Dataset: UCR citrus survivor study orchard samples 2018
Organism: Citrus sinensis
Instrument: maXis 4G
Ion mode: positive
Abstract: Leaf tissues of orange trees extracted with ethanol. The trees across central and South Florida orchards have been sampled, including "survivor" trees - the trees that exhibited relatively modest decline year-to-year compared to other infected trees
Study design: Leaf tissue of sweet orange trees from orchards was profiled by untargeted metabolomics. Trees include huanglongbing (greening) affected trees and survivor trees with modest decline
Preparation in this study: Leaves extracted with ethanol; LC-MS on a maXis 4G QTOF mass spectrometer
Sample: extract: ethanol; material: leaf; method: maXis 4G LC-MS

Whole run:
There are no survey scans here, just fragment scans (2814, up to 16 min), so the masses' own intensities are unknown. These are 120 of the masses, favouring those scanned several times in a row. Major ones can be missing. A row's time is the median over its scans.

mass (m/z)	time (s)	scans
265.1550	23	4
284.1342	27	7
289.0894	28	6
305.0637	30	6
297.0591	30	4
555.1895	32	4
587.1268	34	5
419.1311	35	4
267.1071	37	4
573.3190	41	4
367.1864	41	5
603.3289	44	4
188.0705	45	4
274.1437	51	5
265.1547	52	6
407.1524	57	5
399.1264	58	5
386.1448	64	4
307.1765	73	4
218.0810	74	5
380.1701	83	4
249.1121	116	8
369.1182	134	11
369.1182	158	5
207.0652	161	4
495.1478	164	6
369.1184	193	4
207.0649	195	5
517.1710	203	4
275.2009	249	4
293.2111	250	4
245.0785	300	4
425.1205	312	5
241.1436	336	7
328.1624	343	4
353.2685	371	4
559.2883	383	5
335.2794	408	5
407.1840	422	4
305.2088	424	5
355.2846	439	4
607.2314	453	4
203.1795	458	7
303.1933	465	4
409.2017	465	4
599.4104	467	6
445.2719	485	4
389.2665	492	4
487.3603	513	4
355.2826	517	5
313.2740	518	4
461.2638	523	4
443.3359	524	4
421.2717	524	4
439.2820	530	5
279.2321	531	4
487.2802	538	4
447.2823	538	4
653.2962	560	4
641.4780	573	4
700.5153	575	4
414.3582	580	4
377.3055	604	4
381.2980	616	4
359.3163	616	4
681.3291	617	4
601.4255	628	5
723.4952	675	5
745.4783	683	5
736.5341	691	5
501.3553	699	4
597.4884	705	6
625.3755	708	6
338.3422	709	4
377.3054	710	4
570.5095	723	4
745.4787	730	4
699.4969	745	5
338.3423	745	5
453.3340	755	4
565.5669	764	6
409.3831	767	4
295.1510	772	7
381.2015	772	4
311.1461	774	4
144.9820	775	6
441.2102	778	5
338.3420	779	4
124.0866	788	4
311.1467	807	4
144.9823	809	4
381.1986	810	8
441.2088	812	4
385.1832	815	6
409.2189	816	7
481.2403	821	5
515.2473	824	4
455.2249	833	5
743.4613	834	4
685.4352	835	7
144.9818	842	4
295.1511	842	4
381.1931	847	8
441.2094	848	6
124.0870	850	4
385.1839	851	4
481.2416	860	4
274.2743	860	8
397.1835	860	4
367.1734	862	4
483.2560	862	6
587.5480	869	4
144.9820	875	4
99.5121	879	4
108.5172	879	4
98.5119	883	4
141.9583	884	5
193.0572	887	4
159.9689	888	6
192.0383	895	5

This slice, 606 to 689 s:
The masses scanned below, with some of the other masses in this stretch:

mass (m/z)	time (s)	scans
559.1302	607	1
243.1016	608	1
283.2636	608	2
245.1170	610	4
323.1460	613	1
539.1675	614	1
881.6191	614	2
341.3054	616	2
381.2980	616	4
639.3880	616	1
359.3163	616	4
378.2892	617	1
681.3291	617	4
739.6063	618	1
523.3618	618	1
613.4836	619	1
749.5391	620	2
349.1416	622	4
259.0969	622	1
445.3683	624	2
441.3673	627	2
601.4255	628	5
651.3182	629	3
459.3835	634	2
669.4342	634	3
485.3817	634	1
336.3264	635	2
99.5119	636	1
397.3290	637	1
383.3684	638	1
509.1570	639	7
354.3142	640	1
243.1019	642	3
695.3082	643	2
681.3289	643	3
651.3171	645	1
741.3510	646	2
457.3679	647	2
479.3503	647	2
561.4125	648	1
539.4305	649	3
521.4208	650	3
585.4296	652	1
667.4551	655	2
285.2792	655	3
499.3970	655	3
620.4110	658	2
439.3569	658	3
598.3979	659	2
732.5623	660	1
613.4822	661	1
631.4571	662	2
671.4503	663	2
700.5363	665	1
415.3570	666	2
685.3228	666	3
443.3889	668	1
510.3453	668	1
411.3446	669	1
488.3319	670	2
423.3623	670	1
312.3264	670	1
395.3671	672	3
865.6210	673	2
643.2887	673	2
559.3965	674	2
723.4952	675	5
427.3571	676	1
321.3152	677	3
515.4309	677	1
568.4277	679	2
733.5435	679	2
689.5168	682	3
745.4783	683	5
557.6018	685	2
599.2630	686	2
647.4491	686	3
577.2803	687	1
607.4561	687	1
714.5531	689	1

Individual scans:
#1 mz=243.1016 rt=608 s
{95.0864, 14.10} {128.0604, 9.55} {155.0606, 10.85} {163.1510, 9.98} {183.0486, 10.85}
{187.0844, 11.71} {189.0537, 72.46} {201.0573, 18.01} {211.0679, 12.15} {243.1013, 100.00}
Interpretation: Ion formula C15H15O3+; adduct and structure open.

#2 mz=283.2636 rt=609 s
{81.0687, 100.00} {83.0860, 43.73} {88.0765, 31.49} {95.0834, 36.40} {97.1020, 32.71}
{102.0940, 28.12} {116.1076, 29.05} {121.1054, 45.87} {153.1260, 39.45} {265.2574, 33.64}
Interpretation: Ion formula C18H35O2+; adduct and structure open.

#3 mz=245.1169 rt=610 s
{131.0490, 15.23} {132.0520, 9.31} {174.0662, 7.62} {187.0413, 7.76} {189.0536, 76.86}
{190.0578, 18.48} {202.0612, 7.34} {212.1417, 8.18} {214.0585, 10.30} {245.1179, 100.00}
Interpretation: [M+H]+ of C15H16O3; a weak lead is Osthole, COc1ccc2ccc(=O)oc2c1CC=C(C)C or something close to it. Class: Coumarins and derivatives.
Ranked candidates for C15H16O3 [M+H]+: Osthole, COc1ccc2ccc(=O)oc2c1CC=C(C)C: 0.34 | 7-methoxy-8-pent-2-enylchromen-2-one, CCC=CCc1c(OC)ccc2ccc(=O)oc12: 0.06 | something else: 0.60
Peak formulas, by exact mass: 131.0490 C9H7O+ | 189.0536 C11H9O3+ (C4H8 lost) | 245.1179 C15H17O3+ precursor

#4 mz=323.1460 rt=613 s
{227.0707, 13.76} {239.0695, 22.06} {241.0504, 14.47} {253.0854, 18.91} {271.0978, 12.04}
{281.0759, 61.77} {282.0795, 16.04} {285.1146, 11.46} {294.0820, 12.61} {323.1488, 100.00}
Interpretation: Unassigned.

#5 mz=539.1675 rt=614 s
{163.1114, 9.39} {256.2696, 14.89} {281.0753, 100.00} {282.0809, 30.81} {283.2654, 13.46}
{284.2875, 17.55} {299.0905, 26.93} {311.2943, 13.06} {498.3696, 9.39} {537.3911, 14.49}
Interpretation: Best ion formula, uncertain: C30H28NaO8+. Some main peaks are unassigned, so the spectrum may be mixed.

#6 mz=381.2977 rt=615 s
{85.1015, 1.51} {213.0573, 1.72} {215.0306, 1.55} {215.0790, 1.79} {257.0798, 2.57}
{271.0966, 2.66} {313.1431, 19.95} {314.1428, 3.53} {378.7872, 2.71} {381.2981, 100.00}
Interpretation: Ion formula C21H42NaO4+; adduct and structure open. Another ion of the same compound would help confirm this.

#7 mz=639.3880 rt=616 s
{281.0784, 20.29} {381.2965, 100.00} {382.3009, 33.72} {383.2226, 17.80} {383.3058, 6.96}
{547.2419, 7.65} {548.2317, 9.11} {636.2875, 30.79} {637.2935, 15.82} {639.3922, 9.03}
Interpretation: Best ion formula, uncertain: C36H56NaO8+. A better scan would help confirm this.
Peak formulas, by exact mass: 281.0784 C15H14NaO4+ | 381.2965 C21H42NaO4+ | 383.2226 C24H31O4+ | 639.3922 C36H56NaO8+ precursor

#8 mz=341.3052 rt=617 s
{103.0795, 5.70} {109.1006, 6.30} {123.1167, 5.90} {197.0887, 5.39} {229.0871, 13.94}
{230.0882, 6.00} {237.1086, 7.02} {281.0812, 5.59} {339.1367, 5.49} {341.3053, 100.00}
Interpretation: Best ion formula, uncertain: C21H41O3+. A better scan would help confirm this.

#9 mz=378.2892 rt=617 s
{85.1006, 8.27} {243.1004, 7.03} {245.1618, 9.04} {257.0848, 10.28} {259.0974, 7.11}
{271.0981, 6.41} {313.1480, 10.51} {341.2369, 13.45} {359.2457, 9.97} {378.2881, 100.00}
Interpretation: By mass alone: 85.1006 C6H13+.

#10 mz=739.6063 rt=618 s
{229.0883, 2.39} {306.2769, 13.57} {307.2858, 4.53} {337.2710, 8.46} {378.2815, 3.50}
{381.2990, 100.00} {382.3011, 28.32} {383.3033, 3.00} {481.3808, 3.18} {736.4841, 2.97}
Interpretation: Best ion formula, uncertain: C42H84NaO8+.
Peak formulas, by exact mass: 337.2710 C19H38NaO3+ | 381.2990 C23H41O4+

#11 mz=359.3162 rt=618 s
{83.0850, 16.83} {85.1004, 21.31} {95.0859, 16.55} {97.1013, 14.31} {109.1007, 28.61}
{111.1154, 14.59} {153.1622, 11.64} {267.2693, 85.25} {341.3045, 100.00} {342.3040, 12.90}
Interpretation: Ion formula C21H43O4+; adduct and structure open. A better scan would help confirm this.
Peak formulas, by exact mass: 83.0850 C6H11+ | 85.1004 C6H13+ | 95.0859 C7H11+ | 97.1013 C7H13+ | 109.1007 C8H13+ | 341.3045 C21H41O3+ (H2O lost)

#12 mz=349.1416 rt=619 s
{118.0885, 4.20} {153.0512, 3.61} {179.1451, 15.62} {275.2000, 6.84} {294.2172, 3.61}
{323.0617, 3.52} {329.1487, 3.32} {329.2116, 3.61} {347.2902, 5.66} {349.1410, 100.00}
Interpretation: Best ion formula, uncertain: C20H22NaO4+. A better scan would help confirm this.

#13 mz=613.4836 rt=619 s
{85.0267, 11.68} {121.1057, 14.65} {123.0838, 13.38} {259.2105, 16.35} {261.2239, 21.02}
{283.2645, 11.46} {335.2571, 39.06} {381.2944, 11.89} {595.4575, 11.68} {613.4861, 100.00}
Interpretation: Not annotated.

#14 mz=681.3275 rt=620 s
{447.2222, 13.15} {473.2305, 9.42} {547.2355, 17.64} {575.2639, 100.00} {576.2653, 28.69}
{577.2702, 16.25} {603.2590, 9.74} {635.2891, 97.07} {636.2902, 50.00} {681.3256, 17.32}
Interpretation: Best ion formula, uncertain: C39H45N4O7+.

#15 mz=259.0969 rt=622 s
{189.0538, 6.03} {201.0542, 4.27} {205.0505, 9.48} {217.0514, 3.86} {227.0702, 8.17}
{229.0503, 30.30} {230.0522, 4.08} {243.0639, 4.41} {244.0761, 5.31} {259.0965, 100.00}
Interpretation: Likely formula C15H14O4 ([M+H]+, ion C15H15O4+).

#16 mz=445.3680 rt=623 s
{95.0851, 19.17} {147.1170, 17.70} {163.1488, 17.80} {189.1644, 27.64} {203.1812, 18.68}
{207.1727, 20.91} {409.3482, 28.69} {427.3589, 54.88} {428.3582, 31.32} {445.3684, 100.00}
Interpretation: Ion formula C29H49O3+; adduct and structure open.

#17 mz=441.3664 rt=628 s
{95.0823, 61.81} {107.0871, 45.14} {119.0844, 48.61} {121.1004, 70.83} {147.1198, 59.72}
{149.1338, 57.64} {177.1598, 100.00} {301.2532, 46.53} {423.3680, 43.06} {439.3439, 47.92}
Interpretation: By mass alone: 121.1004 C9H13+.

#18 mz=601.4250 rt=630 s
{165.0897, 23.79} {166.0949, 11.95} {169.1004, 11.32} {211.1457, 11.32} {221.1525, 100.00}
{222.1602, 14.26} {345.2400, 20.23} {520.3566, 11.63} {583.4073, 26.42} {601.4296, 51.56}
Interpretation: By mass alone: 169.1004 C13H13+.

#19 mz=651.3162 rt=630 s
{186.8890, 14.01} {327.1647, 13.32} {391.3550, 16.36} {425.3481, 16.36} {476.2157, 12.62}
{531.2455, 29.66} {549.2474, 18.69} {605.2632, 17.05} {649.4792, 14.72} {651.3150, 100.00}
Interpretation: Best ion formula, uncertain: C38H43N4O6+. A better scan would help confirm this.
Peak formulas, by exact mass: 327.1647 C14H23N4O5+ | 476.2157 C27H30N3O5+ | 549.2474 C33H33N4O4+ | 605.2632 C37H37N2O6+ (CH6N2 lost) | 651.3150 C38H43N4O6+ precursor

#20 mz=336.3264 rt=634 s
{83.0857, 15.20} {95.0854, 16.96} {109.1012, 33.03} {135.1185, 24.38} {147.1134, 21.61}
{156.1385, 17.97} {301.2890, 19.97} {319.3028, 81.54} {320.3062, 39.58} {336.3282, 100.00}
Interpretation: Losses from the precursor: H2O + NH3 to 301.2890. By mass alone: 156.1385 C9H18NO+, 109.1012 C8H13+, 95.0854 C7H11+, 83.0857 C6H11+.

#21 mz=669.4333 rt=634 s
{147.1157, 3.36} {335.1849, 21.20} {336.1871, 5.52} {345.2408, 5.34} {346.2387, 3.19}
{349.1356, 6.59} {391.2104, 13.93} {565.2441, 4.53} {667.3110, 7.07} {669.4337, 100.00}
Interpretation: Best ion formula, uncertain: C40H61O8+. A better scan would help confirm this.
Peak formulas, by exact mass: 147.1157 C11H15+ | 335.1849 C19H27O5+ | 345.2408 C22H33O3+ | 391.2104 C22H31O6+ | 669.4337 C40H61O8+ precursor

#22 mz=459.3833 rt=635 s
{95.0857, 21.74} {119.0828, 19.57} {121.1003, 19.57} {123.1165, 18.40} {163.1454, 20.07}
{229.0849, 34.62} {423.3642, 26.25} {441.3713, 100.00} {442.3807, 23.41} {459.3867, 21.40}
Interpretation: Ion formula C30H51O3+; adduct and structure open.
Ranked candidates: Panaxatriol, CC1(C)CCCC(C)(C2CCC3(C)C2C(O)CC2C4(C)CCC(O)C(C)(C)C4C(O)CC23C)O1 as [M+H-H2O]+: 0.06 | CC12CCCC(C)(C1)C1CCC3(C)C1C(CC1C4(C)CCC(O)C(C)(C)C4C(O)CC13C)O2 as [M+H]+: 0.04 | something else: 0.90
Peak formulas, by exact mass: 95.0857 C7H11+ | 121.1003 C9H13+ | 123.1165 C9H15+ | 441.3713 C30H49O2+ (H2O lost) | 442.3807 C30H50O2+• | 459.3867 C30H51O3+ precursor

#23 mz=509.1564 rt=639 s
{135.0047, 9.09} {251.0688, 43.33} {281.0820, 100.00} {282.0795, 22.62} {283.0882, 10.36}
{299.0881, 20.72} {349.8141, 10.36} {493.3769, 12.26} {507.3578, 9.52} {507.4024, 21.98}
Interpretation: Unassigned.

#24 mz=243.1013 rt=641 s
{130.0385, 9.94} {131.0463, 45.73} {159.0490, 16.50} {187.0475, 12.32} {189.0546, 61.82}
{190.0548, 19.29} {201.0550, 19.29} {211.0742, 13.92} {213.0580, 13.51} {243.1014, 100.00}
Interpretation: Ion formula C15H15O3+; adduct and structure open.

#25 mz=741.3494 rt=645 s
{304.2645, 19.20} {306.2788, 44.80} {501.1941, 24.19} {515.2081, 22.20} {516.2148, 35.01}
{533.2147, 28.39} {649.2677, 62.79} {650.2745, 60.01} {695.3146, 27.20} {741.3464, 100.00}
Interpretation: C39H46FN8O6+ fits the precursor's mass; [M+H]+ of C39H45FN8O6. Structure not assigned.
Peak formulas, by exact mass: 304.2645 C17H35FNO2+ | 649.2677 C37H36FN5O5+• | 650.2745 C37H37FN5O5+ (C2H9N3O lost) | 741.3464 C39H46FN8O6+ precursor

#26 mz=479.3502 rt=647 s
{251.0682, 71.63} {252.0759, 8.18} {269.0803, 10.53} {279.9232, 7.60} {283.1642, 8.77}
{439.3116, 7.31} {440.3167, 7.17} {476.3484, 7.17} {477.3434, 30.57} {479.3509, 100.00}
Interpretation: Ion formula C30H48NaO3+; adduct and structure open. Another ion of the same compound would help confirm this.

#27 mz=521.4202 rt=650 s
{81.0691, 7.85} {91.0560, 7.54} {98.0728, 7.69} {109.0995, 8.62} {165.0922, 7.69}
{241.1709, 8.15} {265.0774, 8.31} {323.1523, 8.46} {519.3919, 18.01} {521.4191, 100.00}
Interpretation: Best ion formula, uncertain: C32H57O5+. A better scan would help confirm this.

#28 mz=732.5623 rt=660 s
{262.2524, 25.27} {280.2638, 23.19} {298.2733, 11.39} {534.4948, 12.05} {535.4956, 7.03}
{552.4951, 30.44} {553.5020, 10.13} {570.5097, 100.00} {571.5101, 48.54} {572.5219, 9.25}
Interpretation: Likely formula C40H77NO10 ([M+H]+, ion C40H78NO10+). Class: Sphingolipids.
Peak formulas, by exact mass: 262.2524 C18H32N+ | 280.2638 C18H34NO+ | 298.2733 C18H36NO2+ | 570.5097 C34H68NO5+ | 572.5219 C34H70NO5+

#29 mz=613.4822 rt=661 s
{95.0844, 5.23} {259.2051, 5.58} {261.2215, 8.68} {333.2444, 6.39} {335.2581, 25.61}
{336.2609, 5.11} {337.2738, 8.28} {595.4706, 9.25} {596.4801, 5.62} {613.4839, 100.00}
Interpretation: Ion formula C39H65O5+; adduct and structure open. Class: Glycerolipids.
Peak formulas, by exact mass: 95.0844 C7H11+ | 259.2051 C18H27O+ | 261.2215 C18H29O+ | 335.2581 C21H35O3+ | 337.2738 C21H37O3+ | 595.4706 C39H63O4+ (H2O lost) | 596.4801 C39H64O4+• | 613.4839 C39H65O5+ precursor

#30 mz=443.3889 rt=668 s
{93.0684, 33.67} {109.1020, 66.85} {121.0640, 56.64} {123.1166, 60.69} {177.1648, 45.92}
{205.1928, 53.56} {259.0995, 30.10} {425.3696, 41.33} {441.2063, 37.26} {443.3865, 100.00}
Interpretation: Best ion formula, uncertain: C30H51O2+. Some main peaks are unassigned, so the spectrum may be mixed.

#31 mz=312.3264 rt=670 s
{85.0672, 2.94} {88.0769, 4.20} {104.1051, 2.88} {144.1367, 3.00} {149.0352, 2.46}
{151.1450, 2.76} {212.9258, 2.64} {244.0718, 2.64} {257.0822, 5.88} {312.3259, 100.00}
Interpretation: Best ion formula, uncertain: C20H42NO+. A better scan would help confirm this.

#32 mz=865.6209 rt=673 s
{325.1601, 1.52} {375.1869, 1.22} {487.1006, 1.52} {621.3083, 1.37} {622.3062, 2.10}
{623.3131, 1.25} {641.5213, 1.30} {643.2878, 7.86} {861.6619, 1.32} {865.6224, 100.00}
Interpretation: Not annotated.

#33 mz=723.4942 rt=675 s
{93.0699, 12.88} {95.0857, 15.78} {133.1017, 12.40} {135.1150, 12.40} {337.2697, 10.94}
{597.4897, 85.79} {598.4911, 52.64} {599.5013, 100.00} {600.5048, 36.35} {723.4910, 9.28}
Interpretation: Ion formula C41H72O8P+; adduct and structure open. A better scan would help confirm this.

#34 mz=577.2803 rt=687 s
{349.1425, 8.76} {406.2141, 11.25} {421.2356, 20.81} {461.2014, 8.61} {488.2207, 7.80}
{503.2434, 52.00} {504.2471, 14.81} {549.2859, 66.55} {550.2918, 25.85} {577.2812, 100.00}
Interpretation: Losses from the precursor: CO to 549.2859.

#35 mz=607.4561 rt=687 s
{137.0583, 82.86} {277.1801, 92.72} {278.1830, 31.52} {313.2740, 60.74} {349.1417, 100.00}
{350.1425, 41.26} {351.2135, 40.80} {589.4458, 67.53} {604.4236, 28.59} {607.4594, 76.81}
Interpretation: Ion formula C36H63O7+; adduct and structure open. A better scan would help confirm this.

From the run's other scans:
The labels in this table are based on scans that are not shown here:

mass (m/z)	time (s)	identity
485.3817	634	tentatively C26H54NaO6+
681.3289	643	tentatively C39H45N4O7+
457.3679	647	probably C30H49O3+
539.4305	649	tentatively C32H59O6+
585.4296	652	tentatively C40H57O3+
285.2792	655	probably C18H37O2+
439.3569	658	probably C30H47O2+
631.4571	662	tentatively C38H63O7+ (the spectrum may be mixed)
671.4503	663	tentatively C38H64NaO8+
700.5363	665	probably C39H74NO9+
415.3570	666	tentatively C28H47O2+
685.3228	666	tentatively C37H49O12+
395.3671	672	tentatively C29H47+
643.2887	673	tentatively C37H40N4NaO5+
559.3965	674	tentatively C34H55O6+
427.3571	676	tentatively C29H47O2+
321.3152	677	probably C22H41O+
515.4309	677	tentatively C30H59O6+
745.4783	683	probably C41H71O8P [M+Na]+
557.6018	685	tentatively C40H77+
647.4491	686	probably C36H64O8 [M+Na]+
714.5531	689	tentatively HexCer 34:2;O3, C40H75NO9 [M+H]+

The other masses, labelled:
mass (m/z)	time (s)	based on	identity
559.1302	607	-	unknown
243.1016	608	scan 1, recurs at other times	probably C15H15O3+ (perhaps background, or a peak's tail)
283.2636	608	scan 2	probably C18H35O2+
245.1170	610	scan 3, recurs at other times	tentatively Osthole or an isomer, C15H16O3 [M+H]+ (perhaps background, or a peak's tail)
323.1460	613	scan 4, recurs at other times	unknown (perhaps background, or a peak's tail)
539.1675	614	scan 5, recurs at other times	tentatively C30H28NaO8+ (the spectrum may be mixed) (perhaps background, or a peak's tail)
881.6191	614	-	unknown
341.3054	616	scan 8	tentatively C21H41O3+
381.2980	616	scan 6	probably C21H42NaO4+
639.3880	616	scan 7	tentatively C36H56NaO8+
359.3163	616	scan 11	probably C21H43O4+
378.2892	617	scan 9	unknown
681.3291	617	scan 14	tentatively C39H45N4O7+
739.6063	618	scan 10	tentatively C42H84NaO8+
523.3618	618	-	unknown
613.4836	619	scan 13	unknown
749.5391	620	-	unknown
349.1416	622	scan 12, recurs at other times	tentatively C20H22NaO4+ (perhaps background, or a peak's tail)
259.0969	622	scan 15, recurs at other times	probably C15H14O4 [M+H]+ (perhaps background, or a peak's tail)
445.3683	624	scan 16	probably C29H49O3+
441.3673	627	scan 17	unknown
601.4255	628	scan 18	unknown
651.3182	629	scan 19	tentatively C38H43N4O6+
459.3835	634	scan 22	C30H51O3+
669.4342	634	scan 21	tentatively C40H61O8+
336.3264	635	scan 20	unknown
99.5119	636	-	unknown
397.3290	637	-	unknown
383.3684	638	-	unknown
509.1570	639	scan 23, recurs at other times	unknown (perhaps background, or a peak's tail)
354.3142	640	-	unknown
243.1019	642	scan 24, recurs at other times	probably C15H15O3+ (perhaps background, or a peak's tail)
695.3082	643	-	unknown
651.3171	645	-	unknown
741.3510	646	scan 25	probably C39H45FN8O6 [M+H]+
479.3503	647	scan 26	probably C30H48NaO3+
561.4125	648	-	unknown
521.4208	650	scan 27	tentatively C32H57O5+
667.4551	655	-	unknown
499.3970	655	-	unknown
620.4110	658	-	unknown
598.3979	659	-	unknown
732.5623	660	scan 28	probably C40H77NO10 [M+H]+
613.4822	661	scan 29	C39H65O5+
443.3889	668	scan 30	tentatively C30H51O2+ (the spectrum may be mixed)
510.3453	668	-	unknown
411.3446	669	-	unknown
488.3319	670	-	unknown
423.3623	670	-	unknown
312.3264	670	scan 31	tentatively C20H42NO+
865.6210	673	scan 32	unknown
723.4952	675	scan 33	probably C41H72O8P+
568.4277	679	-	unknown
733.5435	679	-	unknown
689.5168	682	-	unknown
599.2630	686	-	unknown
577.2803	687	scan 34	unknown
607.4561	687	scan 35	probably C36H63O7+